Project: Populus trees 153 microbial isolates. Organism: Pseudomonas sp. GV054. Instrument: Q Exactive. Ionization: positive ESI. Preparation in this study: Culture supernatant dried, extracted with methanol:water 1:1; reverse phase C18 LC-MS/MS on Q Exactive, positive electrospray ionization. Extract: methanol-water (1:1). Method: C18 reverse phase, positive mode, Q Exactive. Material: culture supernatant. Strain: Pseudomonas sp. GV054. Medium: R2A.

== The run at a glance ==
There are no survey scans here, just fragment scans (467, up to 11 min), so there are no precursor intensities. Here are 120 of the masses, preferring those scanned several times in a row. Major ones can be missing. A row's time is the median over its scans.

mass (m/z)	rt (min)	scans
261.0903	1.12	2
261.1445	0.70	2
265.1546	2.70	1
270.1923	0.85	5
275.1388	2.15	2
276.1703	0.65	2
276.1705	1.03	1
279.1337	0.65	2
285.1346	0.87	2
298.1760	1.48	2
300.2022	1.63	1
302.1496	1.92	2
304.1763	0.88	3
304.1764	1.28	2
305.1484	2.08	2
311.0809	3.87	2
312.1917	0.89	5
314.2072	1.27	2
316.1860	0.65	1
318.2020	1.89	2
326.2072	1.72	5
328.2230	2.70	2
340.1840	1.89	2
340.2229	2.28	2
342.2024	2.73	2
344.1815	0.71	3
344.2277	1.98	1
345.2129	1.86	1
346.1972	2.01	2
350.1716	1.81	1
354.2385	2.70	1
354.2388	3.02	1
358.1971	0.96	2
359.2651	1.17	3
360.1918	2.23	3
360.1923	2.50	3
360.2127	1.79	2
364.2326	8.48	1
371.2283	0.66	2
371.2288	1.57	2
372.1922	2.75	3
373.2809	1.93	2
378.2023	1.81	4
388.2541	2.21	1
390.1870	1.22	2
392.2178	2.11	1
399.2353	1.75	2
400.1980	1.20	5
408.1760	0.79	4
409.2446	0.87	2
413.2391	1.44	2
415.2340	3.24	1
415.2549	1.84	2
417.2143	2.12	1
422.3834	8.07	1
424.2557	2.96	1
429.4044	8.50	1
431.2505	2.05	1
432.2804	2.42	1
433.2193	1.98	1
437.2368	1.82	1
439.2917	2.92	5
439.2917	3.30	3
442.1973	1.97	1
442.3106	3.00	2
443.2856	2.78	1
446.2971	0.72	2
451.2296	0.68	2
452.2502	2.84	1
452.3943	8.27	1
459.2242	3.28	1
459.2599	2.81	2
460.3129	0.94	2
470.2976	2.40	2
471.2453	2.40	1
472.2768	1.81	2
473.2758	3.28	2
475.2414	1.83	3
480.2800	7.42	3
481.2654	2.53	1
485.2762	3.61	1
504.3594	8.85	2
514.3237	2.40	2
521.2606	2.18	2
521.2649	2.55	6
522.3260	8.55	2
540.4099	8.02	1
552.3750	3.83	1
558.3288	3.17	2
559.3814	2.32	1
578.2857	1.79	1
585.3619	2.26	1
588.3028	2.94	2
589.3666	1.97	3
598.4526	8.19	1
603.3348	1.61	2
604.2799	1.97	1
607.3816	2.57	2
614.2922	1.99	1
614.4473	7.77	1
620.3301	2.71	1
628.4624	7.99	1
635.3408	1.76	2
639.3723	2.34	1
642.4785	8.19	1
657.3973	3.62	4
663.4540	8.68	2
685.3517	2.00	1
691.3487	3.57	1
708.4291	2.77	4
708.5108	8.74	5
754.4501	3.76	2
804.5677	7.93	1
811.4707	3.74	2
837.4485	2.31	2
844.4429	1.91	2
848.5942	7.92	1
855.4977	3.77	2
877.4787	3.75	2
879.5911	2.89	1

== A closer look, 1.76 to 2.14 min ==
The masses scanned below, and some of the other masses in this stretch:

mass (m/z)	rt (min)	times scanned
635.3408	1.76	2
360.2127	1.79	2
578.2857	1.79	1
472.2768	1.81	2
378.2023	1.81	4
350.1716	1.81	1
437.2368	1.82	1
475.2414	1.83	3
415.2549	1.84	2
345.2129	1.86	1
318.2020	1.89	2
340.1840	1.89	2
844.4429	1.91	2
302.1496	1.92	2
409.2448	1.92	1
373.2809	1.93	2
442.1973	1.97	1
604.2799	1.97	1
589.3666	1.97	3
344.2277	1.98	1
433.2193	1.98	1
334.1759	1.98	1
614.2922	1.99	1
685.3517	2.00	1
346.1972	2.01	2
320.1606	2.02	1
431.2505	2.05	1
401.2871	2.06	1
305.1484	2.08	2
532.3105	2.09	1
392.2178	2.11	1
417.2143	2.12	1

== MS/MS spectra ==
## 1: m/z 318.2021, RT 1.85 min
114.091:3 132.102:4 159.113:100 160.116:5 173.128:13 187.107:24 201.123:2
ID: Ion C14H28N3O5+, likely [M+H]+ of C14H27N3O5; structure open. Class: Carboxylic acids and derivatives.
Annotated peaks:
m/z 132.102 C6H14NO2+
m/z 159.113 C7H15N2O2+
m/z 173.128 C8H17N2O2+
m/z 187.107 C8H15N2O3+
Candidates for C14H27N3O5 [M+H]+, with the chance of each:
Ser-Val-Leu, CC(C)CC(NC(=O)C(NC(=O)C(N)CO)C(C)C)C(=O)O (0.25)
Ser-Val-Ile, CCC(C)C(NC(=O)C(NC(=O)C(N)CO)C(C)C)C(=O)O (0.12)
something else (0.63)

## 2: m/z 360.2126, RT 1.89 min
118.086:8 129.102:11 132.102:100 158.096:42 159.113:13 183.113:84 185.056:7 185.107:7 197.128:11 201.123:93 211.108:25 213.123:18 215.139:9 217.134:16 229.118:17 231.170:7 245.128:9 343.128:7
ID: [M+H]+ of C16H29N3O6; a weak lead is Glu-Val-Leu, CC(C)CC(NC(=O)C(NC(=O)C(N)CCC(=O)O)C(C)C)C(=O)O or something close to it.
Annotated peaks:
m/z 118.086 C5H12NO2+
m/z 129.102 C6H13N2O+
m/z 132.102 C6H14NO2+
m/z 158.096 C11H12N+
m/z 159.113 C7H15N2O2+
m/z 183.113 C9H15N2O2+
m/z 185.056 C7H9N2O4+
m/z 185.107 C12H13N2+
m/z 197.128 C10H17N2O2+
m/z 201.123 C9H17N2O3+
m/z 211.108 C10H15N2O3+
m/z 213.123 C10H17N2O3+
m/z 215.139 C10H19N2O3+
m/z 217.134 C13H17N2O+
m/z 229.118 C10H17N2O4+
m/z 231.170 C11H23N2O3+
m/z 245.128 C14H17N2O2+

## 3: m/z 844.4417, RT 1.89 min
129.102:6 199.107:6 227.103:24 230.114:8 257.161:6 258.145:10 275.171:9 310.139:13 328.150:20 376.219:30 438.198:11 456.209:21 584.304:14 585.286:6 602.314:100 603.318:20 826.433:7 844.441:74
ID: Tentative composition C36H62N9O14+.
Annotated peaks:
m/z 129.102 C6H13N2O+
m/z 199.107 C9H15N2O3+
m/z 227.103 C10H15N2O4+
m/z 230.114 C9H16N3O4+
m/z 257.161 C11H21N4O3+
m/z 258.145 C11H20N3O4+
m/z 275.171 C11H23N4O4+
m/z 310.139 C14H20N3O5+
m/z 328.150 C14H22N3O6+
m/z 376.219 C15H30N5O6+
m/z 826.433 C36H60N9O13+ loss of H2O
m/z 844.441 C36H62N9O14+ (precursor)

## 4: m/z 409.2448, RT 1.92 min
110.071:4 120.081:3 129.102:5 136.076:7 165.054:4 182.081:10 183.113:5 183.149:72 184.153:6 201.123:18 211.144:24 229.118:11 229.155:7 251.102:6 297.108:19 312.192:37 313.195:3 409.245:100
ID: Ion C20H33N4O5+, likely [M+H]+ of C20H32N4O5; structure open.
Annotated peaks:
m/z 110.071 C5H8N3+
m/z 120.081 C8H10N+
m/z 129.102 C6H13N2O+
m/z 136.076 C8H10NO+
m/z 165.054 C9H9O3+
m/z 182.081 C9H12NO3+
m/z 183.113 C9H15N2O2+
m/z 183.149 C10H19N2O+
m/z 201.123 C9H17N2O3+
m/z 211.144 C11H19N2O2+
m/z 229.118 C10H17N2O4+
m/z 229.155 C11H21N2O3+
m/z 251.102 C12H15N2O4+
m/z 312.192 C15H26N3O4+ loss of C5H7NO
m/z 409.245 C20H33N4O5+ (precursor)

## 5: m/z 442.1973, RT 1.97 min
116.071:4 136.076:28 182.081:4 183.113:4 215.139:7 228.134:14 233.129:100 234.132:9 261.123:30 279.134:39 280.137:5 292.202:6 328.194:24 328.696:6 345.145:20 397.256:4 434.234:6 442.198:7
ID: [M+H]+ of C23H27N3O6; a weak lead is Pro-Tyr-Tyr, O=C(O)C(Cc1ccc(O)cc1)NC(=O)C(Cc1ccc(O)cc1)NC(=O)C1CCCN1 or something close to it. Class: Polypeptides.
Annotated peaks:
m/z 136.076 C8H10NO+
m/z 215.139 C10H19N2O3+
m/z 228.134 C10H18N3O3+
m/z 233.129 C13H17N2O2+
m/z 261.123 C14H17N2O3+
m/z 279.134 C14H19N2O4+
m/z 345.145 C18H21N2O5+ loss of C5H7NO
m/z 442.198 C23H28N3O6+ (precursor)
Candidates for C23H27N3O6 [M+H]+, with the chance of each:
Pro-Tyr-Tyr, O=C(O)C(Cc1ccc(O)cc1)NC(=O)C(Cc1ccc(O)cc1)NC(=O)C1CCCN1 (0.38)
something else (0.62)

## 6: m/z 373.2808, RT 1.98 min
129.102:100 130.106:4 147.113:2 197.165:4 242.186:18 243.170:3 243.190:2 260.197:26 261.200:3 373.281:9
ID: [M+H]+ of C18H36N4O4; a weak lead is Lys-Ile-Leu, CCC(C)C(NC(=O)C(N)CCCCN)C(=O)NC(CC(C)C)C(=O)O or something close to it. Class: Polypeptides.
Annotated peaks:
m/z 129.102 C6H13N2O+
m/z 197.165 C11H21N2O+
m/z 242.186 C12H24N3O2+
m/z 260.197 C12H26N3O3+
m/z 373.281 C18H37N4O4+ (precursor)

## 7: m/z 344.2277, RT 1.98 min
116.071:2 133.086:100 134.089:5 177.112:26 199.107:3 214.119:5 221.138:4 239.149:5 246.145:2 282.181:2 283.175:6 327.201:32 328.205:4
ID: [M+NH4]+ of C14H30O8, probably heptaethylene glycol, OCCOCCOCCOCCOCCOCCOCCO. Class: Organooxygen compounds.
Annotated peaks:
m/z 133.086 C6H13O3+
m/z 177.112 C8H17O4+
m/z 239.149 C10H23O6+
m/z 283.175 C12H27O7+ loss of C2H7NO
m/z 327.201 C14H31O8+ loss of NH3
Candidates for C14H30O8 [M+NH4]+, with the chance of each:
heptaethylene glycol, OCCOCCOCCOCCOCCOCCOCCO (0.80)
something else (0.20)

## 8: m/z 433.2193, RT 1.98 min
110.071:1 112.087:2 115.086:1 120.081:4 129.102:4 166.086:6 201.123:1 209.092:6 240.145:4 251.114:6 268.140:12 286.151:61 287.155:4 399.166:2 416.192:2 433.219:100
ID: Ion C20H29N6O5+, likely [M+H]+ of C20H28N6O5; structure open. Class: Polypeptides.
Annotated peaks:
m/z 120.081 C8H10N+
m/z 129.102 C6H13N2O+
m/z 166.086 C9H12NO2+
m/z 209.092 C10H13N2O3+
m/z 240.145 C10H18N5O2+
m/z 251.114 C11H15N4O3+
m/z 268.140 C11H18N5O3+
m/z 286.151 C11H20N5O4+
m/z 433.219 C20H29N6O5+ (precursor)

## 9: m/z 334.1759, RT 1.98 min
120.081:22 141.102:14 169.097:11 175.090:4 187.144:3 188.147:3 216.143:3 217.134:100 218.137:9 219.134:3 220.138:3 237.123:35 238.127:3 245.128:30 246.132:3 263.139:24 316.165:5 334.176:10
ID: [M+H]+ of C17H23N3O4; a weak lead is Pro-Phe-Ala, CC(NC(=O)C(Cc1ccccc1)NC(=O)C1CCCN1)C(=O)O or something close to it. Class: Polypeptides.
Annotated peaks:
m/z 120.081 C8H10N+
m/z 141.102 C7H13N2O+
m/z 169.097 C8H13N2O2+
m/z 217.134 C13H17N2O+
m/z 237.123 C12H17N2O3+ loss of C5H7NO
m/z 245.128 C14H17N2O2+ loss of C3H7NO2
m/z 263.139 C14H19N2O3+ loss of C3H5NO
m/z 316.165 C17H22N3O3+ loss of H2O
m/z 334.176 C17H24N3O4+ (precursor)
Candidates for C17H23N3O4 [M+H]+, with the chance of each:
Pro-Phe-Ala, CC(NC(=O)C(Cc1ccccc1)NC(=O)C1CCCN1)C(=O)O (0.37)
something else (0.63)

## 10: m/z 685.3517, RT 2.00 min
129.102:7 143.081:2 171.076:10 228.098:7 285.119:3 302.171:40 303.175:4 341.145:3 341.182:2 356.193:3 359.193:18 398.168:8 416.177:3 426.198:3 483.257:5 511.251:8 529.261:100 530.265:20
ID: By mass alone: 171.076 C7H11N2O3+, 129.102 C6H13N2O+. Formula candidates: C29H49N8O11+ 0.16. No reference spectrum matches.

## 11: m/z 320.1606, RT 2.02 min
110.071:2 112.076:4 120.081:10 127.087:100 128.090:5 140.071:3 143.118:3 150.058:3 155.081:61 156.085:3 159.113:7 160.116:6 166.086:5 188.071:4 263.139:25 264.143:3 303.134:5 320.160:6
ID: [M+H]+ of C16H21N3O4; probably Gly-Pro-Phe, NCC(=O)N1CCCC1C(=O)NC(Cc1ccccc1)C(=O)O or a near isomer. Class: Polypeptides.
Annotated peaks:
m/z 120.081 C8H10N+
m/z 127.087 C6H11N2O+
m/z 155.081 C7H11N2O2+
m/z 159.113 C7H15N2O2+
m/z 166.086 C9H12NO2+
m/z 263.139 C14H19N2O3+ loss of C2H3NO
m/z 303.134 C16H19N2O4+ loss of NH3
m/z 320.160 C16H22N3O4+ (precursor)

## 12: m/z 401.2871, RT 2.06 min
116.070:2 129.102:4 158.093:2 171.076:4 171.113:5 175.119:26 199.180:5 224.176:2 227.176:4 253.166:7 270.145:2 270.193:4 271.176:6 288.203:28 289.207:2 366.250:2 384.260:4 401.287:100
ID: [M+H]+ of C18H36N6O4; probably IIR, CCC(C)C(N)C(=O)NC(C(=O)NC(CCCN=C(N)N)C(=O)O)C(C)CC or a near isomer. Class: Polypeptides.
Annotated peaks:
m/z 116.070 C5H10NO2+
m/z 129.102 C6H13N2O+
m/z 158.093 C6H12N3O2+
m/z 171.076 C7H11N2O3+
m/z 171.113 C8H15N2O2+
m/z 175.119 C6H15N4O2+
m/z 199.180 C11H23N2O+
m/z 224.176 C12H22N3O+
m/z 227.176 C12H23N2O2+
m/z 253.166 C12H21N4O2+
m/z 270.145 C12H20N3O4+
m/z 270.193 C12H24N5O2+
m/z 271.176 C12H23N4O3+
m/z 288.203 C12H26N5O3+
m/z 366.250 C18H32N5O3+ loss of H2O + NH3
m/z 384.260 C18H34N5O4+ loss of NH3
m/z 401.287 C18H37N6O4+ (precursor)

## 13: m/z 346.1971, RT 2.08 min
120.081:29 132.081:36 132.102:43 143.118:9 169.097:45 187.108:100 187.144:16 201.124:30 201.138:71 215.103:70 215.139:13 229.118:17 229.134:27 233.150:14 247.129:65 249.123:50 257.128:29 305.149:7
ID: [M+H]+ of C15H27N3O6; a weak lead is Ile-Asp-Val, CCC(C)C(N)C(=O)NC(CC(=O)O)C(=O)NC(C(=O)O)C(C)C or something close to it. Class: Polypeptides.
Annotated peaks:
m/z 120.081 C8H10N+
m/z 132.081 C9H10N+
m/z 132.102 C6H14NO2+
m/z 143.118 C7H15N2O+
m/z 169.097 C8H13N2O2+
m/z 187.108 C8H15N2O3+
m/z 187.144 C9H19N2O2+
m/z 201.124 C9H17N2O3+
m/z 201.138 C13H17N2+
m/z 215.103 C9H15N2O4+
m/z 215.139 C10H19N2O3+
m/z 229.118 C10H17N2O4+
m/z 229.134 C14H17N2O+
m/z 233.150 C10H21N2O4+
m/z 247.129 C10H19N2O5+ loss of C5H9NO
m/z 249.123 C13H17N2O3+
m/z 257.128 C15H17N2O2+

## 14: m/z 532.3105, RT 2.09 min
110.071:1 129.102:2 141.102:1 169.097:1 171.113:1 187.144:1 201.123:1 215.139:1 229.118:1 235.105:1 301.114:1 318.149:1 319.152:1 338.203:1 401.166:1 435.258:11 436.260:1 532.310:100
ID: Tentative composition C25H43N5NaO6+.
Annotated peaks:
m/z 110.071 C5H8N3+
m/z 129.102 C6H13N2O+
m/z 141.102 C7H13N2O+
m/z 169.097 C8H13N2O2+
m/z 171.113 C8H15N2O2+
m/z 187.144 C9H19N2O2+
m/z 201.123 C9H17N2O3+
m/z 215.139 C10H19N2O3+
m/z 229.118 C10H17N2O4+
m/z 235.105 C10H16N2NaO3+
m/z 301.114 C11H17N4O6+
m/z 319.152 C16H24NaO5+
m/z 338.203 C12H28N5O6+
m/z 435.258 C20H36N4NaO5+ loss of C5H7NO
m/z 532.310 C25H43N5NaO6+ (precursor)

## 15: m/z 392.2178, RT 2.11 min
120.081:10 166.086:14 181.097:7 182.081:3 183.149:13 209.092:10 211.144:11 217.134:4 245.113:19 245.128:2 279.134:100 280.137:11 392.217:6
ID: [M+H]+ of C20H29N3O5; a weak lead is Ile-Pro-Tyr, CCC(C)C(N)C(=O)N1CCCC1C(=O)NC(Cc1ccc(O)cc1)C(=O)O or something close to it. Class: Carboxylic acids and derivatives.
Annotated peaks:
m/z 120.081 C8H10N+
m/z 166.086 C9H12NO2+
m/z 181.097 C9H13N2O2+
m/z 183.149 C10H19N2O+
m/z 209.092 C10H13N2O3+
m/z 211.144 C11H19N2O2+
m/z 245.113 C10H17N2O5+
m/z 279.134 C14H19N2O4+
m/z 392.217 C20H30N3O5+ (precursor)
Candidates for C20H29N3O5 [M+H]+, with the chance of each:
Ile-Pro-Tyr, CCC(C)C(N)C(=O)N1CCCC1C(=O)NC(Cc1ccc(O)cc1)C(=O)O (0.16)
Leu-Pro-Tyr, CC(C)CC(N)C(=O)N1CCCC1C(=O)NC(Cc1ccc(O)cc1)C(=O)O (0.11)
something else (0.73)

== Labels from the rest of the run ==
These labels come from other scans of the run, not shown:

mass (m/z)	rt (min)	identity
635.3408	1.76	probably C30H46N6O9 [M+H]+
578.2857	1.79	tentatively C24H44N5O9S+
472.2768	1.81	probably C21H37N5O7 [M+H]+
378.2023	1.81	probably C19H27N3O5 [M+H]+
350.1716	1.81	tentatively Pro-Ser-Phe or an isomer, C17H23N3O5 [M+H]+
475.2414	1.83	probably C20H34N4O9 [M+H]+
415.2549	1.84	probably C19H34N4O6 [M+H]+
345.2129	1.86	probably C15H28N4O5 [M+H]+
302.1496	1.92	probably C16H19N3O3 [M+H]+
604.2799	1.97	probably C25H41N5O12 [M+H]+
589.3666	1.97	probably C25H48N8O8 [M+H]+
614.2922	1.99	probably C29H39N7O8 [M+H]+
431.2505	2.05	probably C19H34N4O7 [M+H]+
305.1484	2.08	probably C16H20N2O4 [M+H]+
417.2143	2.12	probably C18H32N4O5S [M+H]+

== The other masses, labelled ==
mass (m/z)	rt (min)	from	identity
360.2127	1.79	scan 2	tentatively Glu-Val-Leu or an isomer, C16H29N3O6 [M+H]+
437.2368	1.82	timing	probably [M+Na]+ of the molecule that gives 415.2549 (C19H34N4O6)
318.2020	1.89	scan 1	probably C14H27N3O5 [M+H]+
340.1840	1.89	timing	probably [M+Na]+ of the molecule that gives 318.2020 (C14H27N3O5)
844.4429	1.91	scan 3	tentatively C36H62N9O14+
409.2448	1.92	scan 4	probably C20H32N4O5 [M+H]+
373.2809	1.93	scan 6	tentatively Lys-Ile-Leu or an isomer, C18H36N4O4 [M+H]+
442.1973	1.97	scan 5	tentatively Pro-Tyr-Tyr or an isomer, C23H27N3O6 [M+H]+
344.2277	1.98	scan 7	likely heptaethylene glycol, C14H30O8 [M+NH4]+, usually a lab contaminant
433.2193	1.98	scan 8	probably C20H28N6O5 [M+H]+
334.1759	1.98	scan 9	tentatively Pro-Phe-Ala or an isomer, C17H23N3O4 [M+H]+
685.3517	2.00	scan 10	no label
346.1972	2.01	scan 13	tentatively Ile-Asp-Val or an isomer, C15H27N3O6 [M+H]+
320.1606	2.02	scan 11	likely Gly-Pro-Phe or an isomer, C16H21N3O4 [M+H]+
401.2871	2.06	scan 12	likely IIR or an isomer, C18H36N6O4 [M+H]+
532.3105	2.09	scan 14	tentatively C25H43N5NaO6+
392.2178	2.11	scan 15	tentatively Ile-Pro-Tyr or an isomer, C20H29N3O5 [M+H]+

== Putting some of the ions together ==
- At 1.84 min, 2 masses probably come from one molecule, C19H34N4O6: 415.2549 [M+H]+ and 437.2368 [M+Na]+.
- At 1.89 min, 2 masses probably come from one molecule, C14H27N3O5: 318.2020 [M+H]+ and 340.1840 [M+Na]+.